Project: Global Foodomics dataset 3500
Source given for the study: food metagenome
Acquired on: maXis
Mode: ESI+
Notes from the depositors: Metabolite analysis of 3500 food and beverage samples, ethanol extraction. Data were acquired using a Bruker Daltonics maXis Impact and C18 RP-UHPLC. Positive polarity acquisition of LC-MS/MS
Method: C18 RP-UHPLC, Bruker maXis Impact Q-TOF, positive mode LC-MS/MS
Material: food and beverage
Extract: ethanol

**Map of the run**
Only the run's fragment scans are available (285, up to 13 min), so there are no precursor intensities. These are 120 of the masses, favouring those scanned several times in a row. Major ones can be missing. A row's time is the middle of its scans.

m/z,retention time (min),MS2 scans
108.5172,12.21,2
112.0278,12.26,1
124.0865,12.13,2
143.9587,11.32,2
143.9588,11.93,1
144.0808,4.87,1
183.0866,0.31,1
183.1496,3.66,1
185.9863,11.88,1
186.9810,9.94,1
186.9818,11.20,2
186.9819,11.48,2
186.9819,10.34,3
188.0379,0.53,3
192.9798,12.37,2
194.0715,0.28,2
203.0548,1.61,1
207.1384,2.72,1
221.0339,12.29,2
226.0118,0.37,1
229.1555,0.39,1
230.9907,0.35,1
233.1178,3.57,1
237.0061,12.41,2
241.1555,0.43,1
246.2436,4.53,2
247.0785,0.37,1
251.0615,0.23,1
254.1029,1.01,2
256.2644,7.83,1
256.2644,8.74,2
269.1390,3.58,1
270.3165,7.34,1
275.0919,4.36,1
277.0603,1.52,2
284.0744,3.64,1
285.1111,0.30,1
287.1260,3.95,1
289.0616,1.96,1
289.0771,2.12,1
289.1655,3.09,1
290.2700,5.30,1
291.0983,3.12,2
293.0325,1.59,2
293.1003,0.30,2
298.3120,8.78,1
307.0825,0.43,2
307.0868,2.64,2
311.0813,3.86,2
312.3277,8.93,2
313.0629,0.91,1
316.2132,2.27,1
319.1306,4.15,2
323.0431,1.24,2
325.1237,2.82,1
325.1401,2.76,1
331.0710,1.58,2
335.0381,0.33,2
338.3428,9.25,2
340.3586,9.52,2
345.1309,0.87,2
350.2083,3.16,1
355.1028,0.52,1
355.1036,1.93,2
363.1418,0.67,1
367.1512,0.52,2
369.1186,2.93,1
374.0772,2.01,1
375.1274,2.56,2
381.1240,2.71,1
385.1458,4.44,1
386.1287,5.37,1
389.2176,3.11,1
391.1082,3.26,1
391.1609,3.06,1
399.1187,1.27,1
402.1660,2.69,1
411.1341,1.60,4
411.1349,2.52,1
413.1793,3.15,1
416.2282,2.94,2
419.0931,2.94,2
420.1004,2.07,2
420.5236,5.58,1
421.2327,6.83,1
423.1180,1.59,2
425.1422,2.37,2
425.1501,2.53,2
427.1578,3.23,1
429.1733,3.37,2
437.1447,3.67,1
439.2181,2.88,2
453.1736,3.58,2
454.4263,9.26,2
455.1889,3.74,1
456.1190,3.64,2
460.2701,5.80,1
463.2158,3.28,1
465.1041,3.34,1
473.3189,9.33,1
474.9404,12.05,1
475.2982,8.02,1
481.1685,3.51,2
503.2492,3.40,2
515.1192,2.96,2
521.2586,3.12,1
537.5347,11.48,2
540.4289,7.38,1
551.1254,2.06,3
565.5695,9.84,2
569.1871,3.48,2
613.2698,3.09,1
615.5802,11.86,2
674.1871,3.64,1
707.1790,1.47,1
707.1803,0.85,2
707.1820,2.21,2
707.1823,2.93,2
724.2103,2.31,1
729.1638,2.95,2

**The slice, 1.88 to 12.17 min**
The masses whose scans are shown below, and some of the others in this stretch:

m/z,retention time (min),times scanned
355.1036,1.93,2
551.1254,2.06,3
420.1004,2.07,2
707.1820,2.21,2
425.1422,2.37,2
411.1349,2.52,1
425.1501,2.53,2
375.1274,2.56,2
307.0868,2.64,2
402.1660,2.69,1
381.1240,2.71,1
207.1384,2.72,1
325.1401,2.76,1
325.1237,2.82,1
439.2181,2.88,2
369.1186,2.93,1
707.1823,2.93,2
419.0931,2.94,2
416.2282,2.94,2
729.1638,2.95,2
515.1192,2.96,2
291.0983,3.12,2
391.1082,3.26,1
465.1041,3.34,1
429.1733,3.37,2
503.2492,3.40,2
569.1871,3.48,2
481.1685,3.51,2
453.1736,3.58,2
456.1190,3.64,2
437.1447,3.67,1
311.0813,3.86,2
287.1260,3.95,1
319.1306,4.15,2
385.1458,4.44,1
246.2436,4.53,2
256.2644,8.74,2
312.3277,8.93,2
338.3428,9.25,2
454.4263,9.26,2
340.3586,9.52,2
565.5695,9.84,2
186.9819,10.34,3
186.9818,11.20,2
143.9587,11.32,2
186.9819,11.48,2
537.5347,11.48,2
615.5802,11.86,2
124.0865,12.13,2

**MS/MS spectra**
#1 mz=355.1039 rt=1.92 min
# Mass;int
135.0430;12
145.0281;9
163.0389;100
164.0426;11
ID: [M+H]+ of Chlorogenic Acid (C16H18O9); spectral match. O=C(C=Cc1ccc(O)c(O)c1)OC1CC(O)(C(=O)O)CC(O)C1O Ambiguous: Cryptochlorogenic acid (O=C(C=Cc1ccc(O)c(O)c1)OC1C(O)CC(O)(C(=O)O)CC1O) fits too.
Peaks:
  163.0389 C9H7O3+
  145.0281 C9H5O2+
  135.0430 C8H7O2+

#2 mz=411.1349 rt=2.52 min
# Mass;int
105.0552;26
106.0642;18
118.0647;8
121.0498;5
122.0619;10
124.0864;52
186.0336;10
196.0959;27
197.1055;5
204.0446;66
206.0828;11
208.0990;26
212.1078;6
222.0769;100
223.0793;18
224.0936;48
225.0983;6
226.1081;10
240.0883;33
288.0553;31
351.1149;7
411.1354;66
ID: Low-mass fragments fit 124.0864 C6H10N3+, 118.0647 C8H8N+, 106.0642 C7H8N+. Formula: undetermined. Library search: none.

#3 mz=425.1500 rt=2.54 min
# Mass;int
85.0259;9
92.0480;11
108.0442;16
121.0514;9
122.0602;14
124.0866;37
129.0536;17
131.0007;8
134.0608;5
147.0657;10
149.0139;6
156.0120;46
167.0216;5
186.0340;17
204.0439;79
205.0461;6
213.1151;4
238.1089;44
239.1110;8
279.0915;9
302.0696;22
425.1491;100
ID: C18H25N4O6S+; most likely C18H24N4O6S as [M+H]+. No structure assigned.
Peaks:
  425.1491 C18H25N4O6S+ (precursor)
  302.0696 C15H14N2O3S+•
  279.0915 C14H17NO3S+•
  213.1151 C9H17N4S+
  147.0657 C7H7N4+
  129.0536 C6H9O3+
  124.0866 C6H10N3+
  122.0602 C7H8NO+
  121.0514 C7H7NO+•
  108.0442 C6H6NO+
Possible structures for C18H24N4O6S [M+H]+ (probability):
  Cc1cc(C)nc(NS(=O)(=O)c2ccc(NC3OC(C)C(O)C(O)C3O)cc2)n1 (in silico) 0.22
  something else 0.78

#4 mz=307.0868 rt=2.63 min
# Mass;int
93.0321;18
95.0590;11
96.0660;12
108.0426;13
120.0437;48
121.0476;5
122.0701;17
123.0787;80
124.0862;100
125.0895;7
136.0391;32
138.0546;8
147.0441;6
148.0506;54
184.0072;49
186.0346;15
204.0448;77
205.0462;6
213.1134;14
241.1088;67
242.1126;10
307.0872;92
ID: Low-mass fragments fit 138.0546 C7H8NO2+, 124.0862 C6H10N3+. Tentative formulas, best first: C13H15N4O3S+, score 0.13. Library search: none.

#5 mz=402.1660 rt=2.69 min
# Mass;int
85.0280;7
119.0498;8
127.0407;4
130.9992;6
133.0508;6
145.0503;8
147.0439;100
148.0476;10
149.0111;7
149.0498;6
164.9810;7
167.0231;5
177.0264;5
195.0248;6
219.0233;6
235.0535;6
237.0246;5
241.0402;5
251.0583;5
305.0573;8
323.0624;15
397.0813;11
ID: Low-mass fragments fit 145.0503 C7H5N4+, 85.0280 C4H5O2+. Formula: undetermined. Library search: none.

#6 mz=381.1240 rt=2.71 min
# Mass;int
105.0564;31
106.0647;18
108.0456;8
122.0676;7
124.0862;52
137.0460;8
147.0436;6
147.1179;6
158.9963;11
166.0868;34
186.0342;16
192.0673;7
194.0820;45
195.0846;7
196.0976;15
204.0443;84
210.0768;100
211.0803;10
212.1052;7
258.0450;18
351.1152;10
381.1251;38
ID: Low-mass fragments fit 124.0862 C6H10N3+, 106.0647 C7H8N+. Formula: undetermined. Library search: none.

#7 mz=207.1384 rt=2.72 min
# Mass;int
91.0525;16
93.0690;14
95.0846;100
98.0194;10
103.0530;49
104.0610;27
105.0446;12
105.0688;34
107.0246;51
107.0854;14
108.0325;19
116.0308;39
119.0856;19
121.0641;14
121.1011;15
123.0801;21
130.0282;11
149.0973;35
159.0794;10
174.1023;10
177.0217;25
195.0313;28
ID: Ion formula C13H19O2+; adduct and structure open.
Peaks:
  159.0794 C11H11O+
  123.0801 C8H11O+
  121.1011 C9H13+
  121.0641 C8H9O+
  119.0856 C9H11+
  107.0854 C8H11+
  105.0688 C8H9+
  104.0610 C8H8+•
  103.0530 C8H7+
  95.0846 C7H11+
  93.0690 C7H9+
Possible structures for C13H18O2 [M+H]+ (probability):
  CC1=CCC2(O1)C(C)=CC(=O)CC2(C)C 0.11
  4-Oxo-b-ionone, CC(=O)C=CC1=C(C)C(=O)CCC1(C)C 0.04
  something else 0.85

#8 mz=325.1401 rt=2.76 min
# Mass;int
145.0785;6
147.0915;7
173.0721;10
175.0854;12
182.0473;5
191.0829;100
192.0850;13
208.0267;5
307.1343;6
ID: Tentative composition C15H21N2O6+. This scan alone may not settle the call.

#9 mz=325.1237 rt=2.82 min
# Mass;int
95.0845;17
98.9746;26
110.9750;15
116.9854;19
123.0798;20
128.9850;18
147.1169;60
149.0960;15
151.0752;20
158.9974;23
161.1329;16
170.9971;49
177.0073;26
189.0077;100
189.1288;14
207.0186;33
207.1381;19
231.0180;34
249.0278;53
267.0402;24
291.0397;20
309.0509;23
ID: Reads as metal adduct ion.

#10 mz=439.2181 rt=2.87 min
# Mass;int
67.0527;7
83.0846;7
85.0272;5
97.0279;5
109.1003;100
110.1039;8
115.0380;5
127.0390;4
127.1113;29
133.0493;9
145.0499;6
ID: C19H35O11+; most likely C19H34O11 as [M+H]+. No structure assigned.
Peaks:
  145.0499 C6H9O4+
  133.0493 C5H9O4+
  127.1113 C8H15O+
  127.0390 C6H7O3+
  115.0380 C5H7O3+
  109.1003 C8H13+
  97.0279 C5H5O2+
  85.0272 C4H5O2+
  83.0846 C6H11+

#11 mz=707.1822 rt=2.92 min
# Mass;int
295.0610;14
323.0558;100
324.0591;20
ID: Tentative composition C32H35O18+. This scan alone may not settle the call.

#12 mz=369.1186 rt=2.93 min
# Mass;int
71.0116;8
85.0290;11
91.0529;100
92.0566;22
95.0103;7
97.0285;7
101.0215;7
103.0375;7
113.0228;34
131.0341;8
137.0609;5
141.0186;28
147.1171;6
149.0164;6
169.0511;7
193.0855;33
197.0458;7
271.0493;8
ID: Ion formula C17H21O9+; adduct and structure open. This scan alone may not settle the call.
Peaks:
  193.0855 C11H13O3+
  147.1171 C11H15+
  141.0186 C6H5O4+
  131.0341 C5H7O4+
  113.0228 C5H5O3+
  97.0285 C5H5O2+
  91.0529 C7H7+
  85.0290 C4H5O2+
  71.0116 C3H3O2+

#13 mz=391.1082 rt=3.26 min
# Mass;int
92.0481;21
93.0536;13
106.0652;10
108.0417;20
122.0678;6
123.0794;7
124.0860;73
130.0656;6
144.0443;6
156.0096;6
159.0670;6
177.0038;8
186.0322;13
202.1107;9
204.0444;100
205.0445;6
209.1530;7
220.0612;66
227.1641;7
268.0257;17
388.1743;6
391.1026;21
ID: C17H19N4O5S+; most likely C17H18N4O5S as [M+H]+. No structure assigned.
Peaks:
  391.1026 C17H19N4O5S+ (precursor)
  268.0257 C11H10NO5S+
  144.0443 C9H6NO+
  124.0860 C6H10N3+
  123.0794 C8H11O+
  106.0652 C7H8N+
  93.0536 C3H9O3+

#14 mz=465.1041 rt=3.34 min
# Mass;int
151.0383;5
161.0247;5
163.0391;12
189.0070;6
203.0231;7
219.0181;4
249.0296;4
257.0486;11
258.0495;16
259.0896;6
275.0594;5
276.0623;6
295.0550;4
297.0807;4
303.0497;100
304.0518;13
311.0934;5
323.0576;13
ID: Ion formula C21H21O12+; adduct and structure open.
Peaks:
  303.0497 C15H11O7+
  257.0486 C7H13O10+
  163.0391 C9H7O3+
  151.0383 C8H7O3+

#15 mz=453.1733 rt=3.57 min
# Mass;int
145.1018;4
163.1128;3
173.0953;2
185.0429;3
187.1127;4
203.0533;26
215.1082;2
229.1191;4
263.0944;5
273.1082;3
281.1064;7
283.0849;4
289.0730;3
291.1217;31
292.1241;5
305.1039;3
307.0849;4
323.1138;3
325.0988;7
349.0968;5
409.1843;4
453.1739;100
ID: C20H30NaO10+; most likely C20H30O10 as [M+Na]+. No structure assigned.
Peaks:
  453.1739 C20H30NaO10+ (precursor)
  291.1217 C16H19O5+
  273.1082 C14H18NaO4+
  229.1191 C13H18NaO2+
  203.0533 C8H11O6+
  185.0429 C8H9O5+
  173.0953 C12H13O+

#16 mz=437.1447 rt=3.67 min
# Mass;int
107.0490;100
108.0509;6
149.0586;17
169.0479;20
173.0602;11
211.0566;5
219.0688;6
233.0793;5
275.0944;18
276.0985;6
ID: [M+H]+, C21H24O10, O=C(CCc1ccc(O)cc1)c1c(O)cc(O)cc1OC1OC(CO)C(O)C(O)C1O, Phloridzin [level 2] The isomer Trilobatin (O=C(CCc1ccc(O)cc1)c1c(O)cc(OC2OC(CO)C(O)C(O)C2O)cc1O) fits about as well.
Peaks:
  233.0793 C13H13O4+
  169.0479 C8H9O4+
  149.0586 C9H9O2+
  107.0490 C7H7O+

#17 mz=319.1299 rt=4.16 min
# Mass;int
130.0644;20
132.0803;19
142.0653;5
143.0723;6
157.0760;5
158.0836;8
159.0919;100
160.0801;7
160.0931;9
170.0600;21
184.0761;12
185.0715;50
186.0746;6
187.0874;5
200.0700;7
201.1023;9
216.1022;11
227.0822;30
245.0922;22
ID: C16H19N2O5+; most likely C16H18N2O5 as [M+H]+. No structure assigned.
Peaks:
  201.1023 C12H13N2O+
  200.0700 C12H10NO2+
  170.0600 C11H8NO+
  159.0919 C10H11N2+
  157.0760 C10H9N2+
  142.0653 C10H8N+
  132.0803 C9H10N+
  130.0644 C9H8N+
Possible structures for C16H18N2O5 [M+H]+ (probability):
  CCOC(=O)C(Cc1c[nH]c2ccccc12)NC(=O)CC(=O)O (in silico) 0.19
  something else 0.81

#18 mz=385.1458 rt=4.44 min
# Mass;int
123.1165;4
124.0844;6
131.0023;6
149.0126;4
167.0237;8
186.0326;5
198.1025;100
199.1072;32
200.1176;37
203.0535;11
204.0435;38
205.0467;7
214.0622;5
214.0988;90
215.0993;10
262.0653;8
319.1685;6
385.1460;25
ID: C18H21N6O2S+; most likely C18H20N6O2S as [M+H]+. No structure assigned.
Peaks:
  385.1460 C18H21N6O2S+ (precursor)
  200.1176 C12H14N3+
  198.1025 C12H12N3+
  123.1165 C9H15+
Possible structures for C18H20N6O2S [M+H]+ (probability):
  Cc1cc(C)nc(Nc2ccc(S(=O)(=O)Nc3nc(C)cc(C)n3)cc2)n1 (in silico) 0.23
  something else 0.77

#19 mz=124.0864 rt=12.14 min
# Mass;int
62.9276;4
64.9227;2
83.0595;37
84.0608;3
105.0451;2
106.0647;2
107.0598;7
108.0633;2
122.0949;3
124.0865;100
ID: Ion formula C6H10N3+; adduct and structure open.
Peaks:
  124.0865 C6H10N3+ (precursor)
  107.0598 C6H7N2+
  83.0595 C4H7N2+

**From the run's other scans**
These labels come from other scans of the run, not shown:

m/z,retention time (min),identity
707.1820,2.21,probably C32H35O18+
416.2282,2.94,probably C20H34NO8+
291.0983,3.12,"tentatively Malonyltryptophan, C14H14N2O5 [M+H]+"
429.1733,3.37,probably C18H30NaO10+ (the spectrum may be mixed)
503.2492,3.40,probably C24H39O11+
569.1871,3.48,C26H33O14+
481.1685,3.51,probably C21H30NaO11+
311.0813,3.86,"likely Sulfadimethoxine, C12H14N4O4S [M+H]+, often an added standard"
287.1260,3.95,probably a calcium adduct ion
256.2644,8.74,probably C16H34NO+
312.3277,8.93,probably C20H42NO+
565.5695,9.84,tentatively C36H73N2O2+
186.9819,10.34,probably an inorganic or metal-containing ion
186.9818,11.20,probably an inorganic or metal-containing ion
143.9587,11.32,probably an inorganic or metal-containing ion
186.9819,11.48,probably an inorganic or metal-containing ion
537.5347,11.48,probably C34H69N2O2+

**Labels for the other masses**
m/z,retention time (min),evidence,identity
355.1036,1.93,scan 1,"putatively Chlorogenic Acid or an isomer, C16H18O9 [M+H]+"
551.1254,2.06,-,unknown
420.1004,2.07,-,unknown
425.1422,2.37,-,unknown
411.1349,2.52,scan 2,unknown
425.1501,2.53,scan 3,probably C18H24N4O6S [M+H]+
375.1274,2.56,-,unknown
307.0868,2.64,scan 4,unknown
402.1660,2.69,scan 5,unknown
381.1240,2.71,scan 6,unknown
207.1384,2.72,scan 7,C13H19O2+
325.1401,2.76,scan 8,tentatively C15H21N2O6+
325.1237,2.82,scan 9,probably a metal adduct ion
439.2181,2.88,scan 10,probably C19H34O11 [M+H]+
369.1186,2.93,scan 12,probably C17H21O9+
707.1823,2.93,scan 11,tentatively C32H35O18+
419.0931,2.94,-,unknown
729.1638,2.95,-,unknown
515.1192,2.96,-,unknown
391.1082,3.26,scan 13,probably C17H18N4O5S [M+H]+
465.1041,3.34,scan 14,C21H21O12+
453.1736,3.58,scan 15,probably C20H30O10 [M+Na]+
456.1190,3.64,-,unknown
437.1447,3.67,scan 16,"putatively Phloridzin or an isomer, C21H24O10 [M+H]+"
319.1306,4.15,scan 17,probably C16H18N2O5 [M+H]+
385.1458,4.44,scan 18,probably C18H20N6O2S [M+H]+
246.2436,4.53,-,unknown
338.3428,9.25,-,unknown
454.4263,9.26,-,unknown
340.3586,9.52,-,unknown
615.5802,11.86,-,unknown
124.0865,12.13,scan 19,C6H10N3+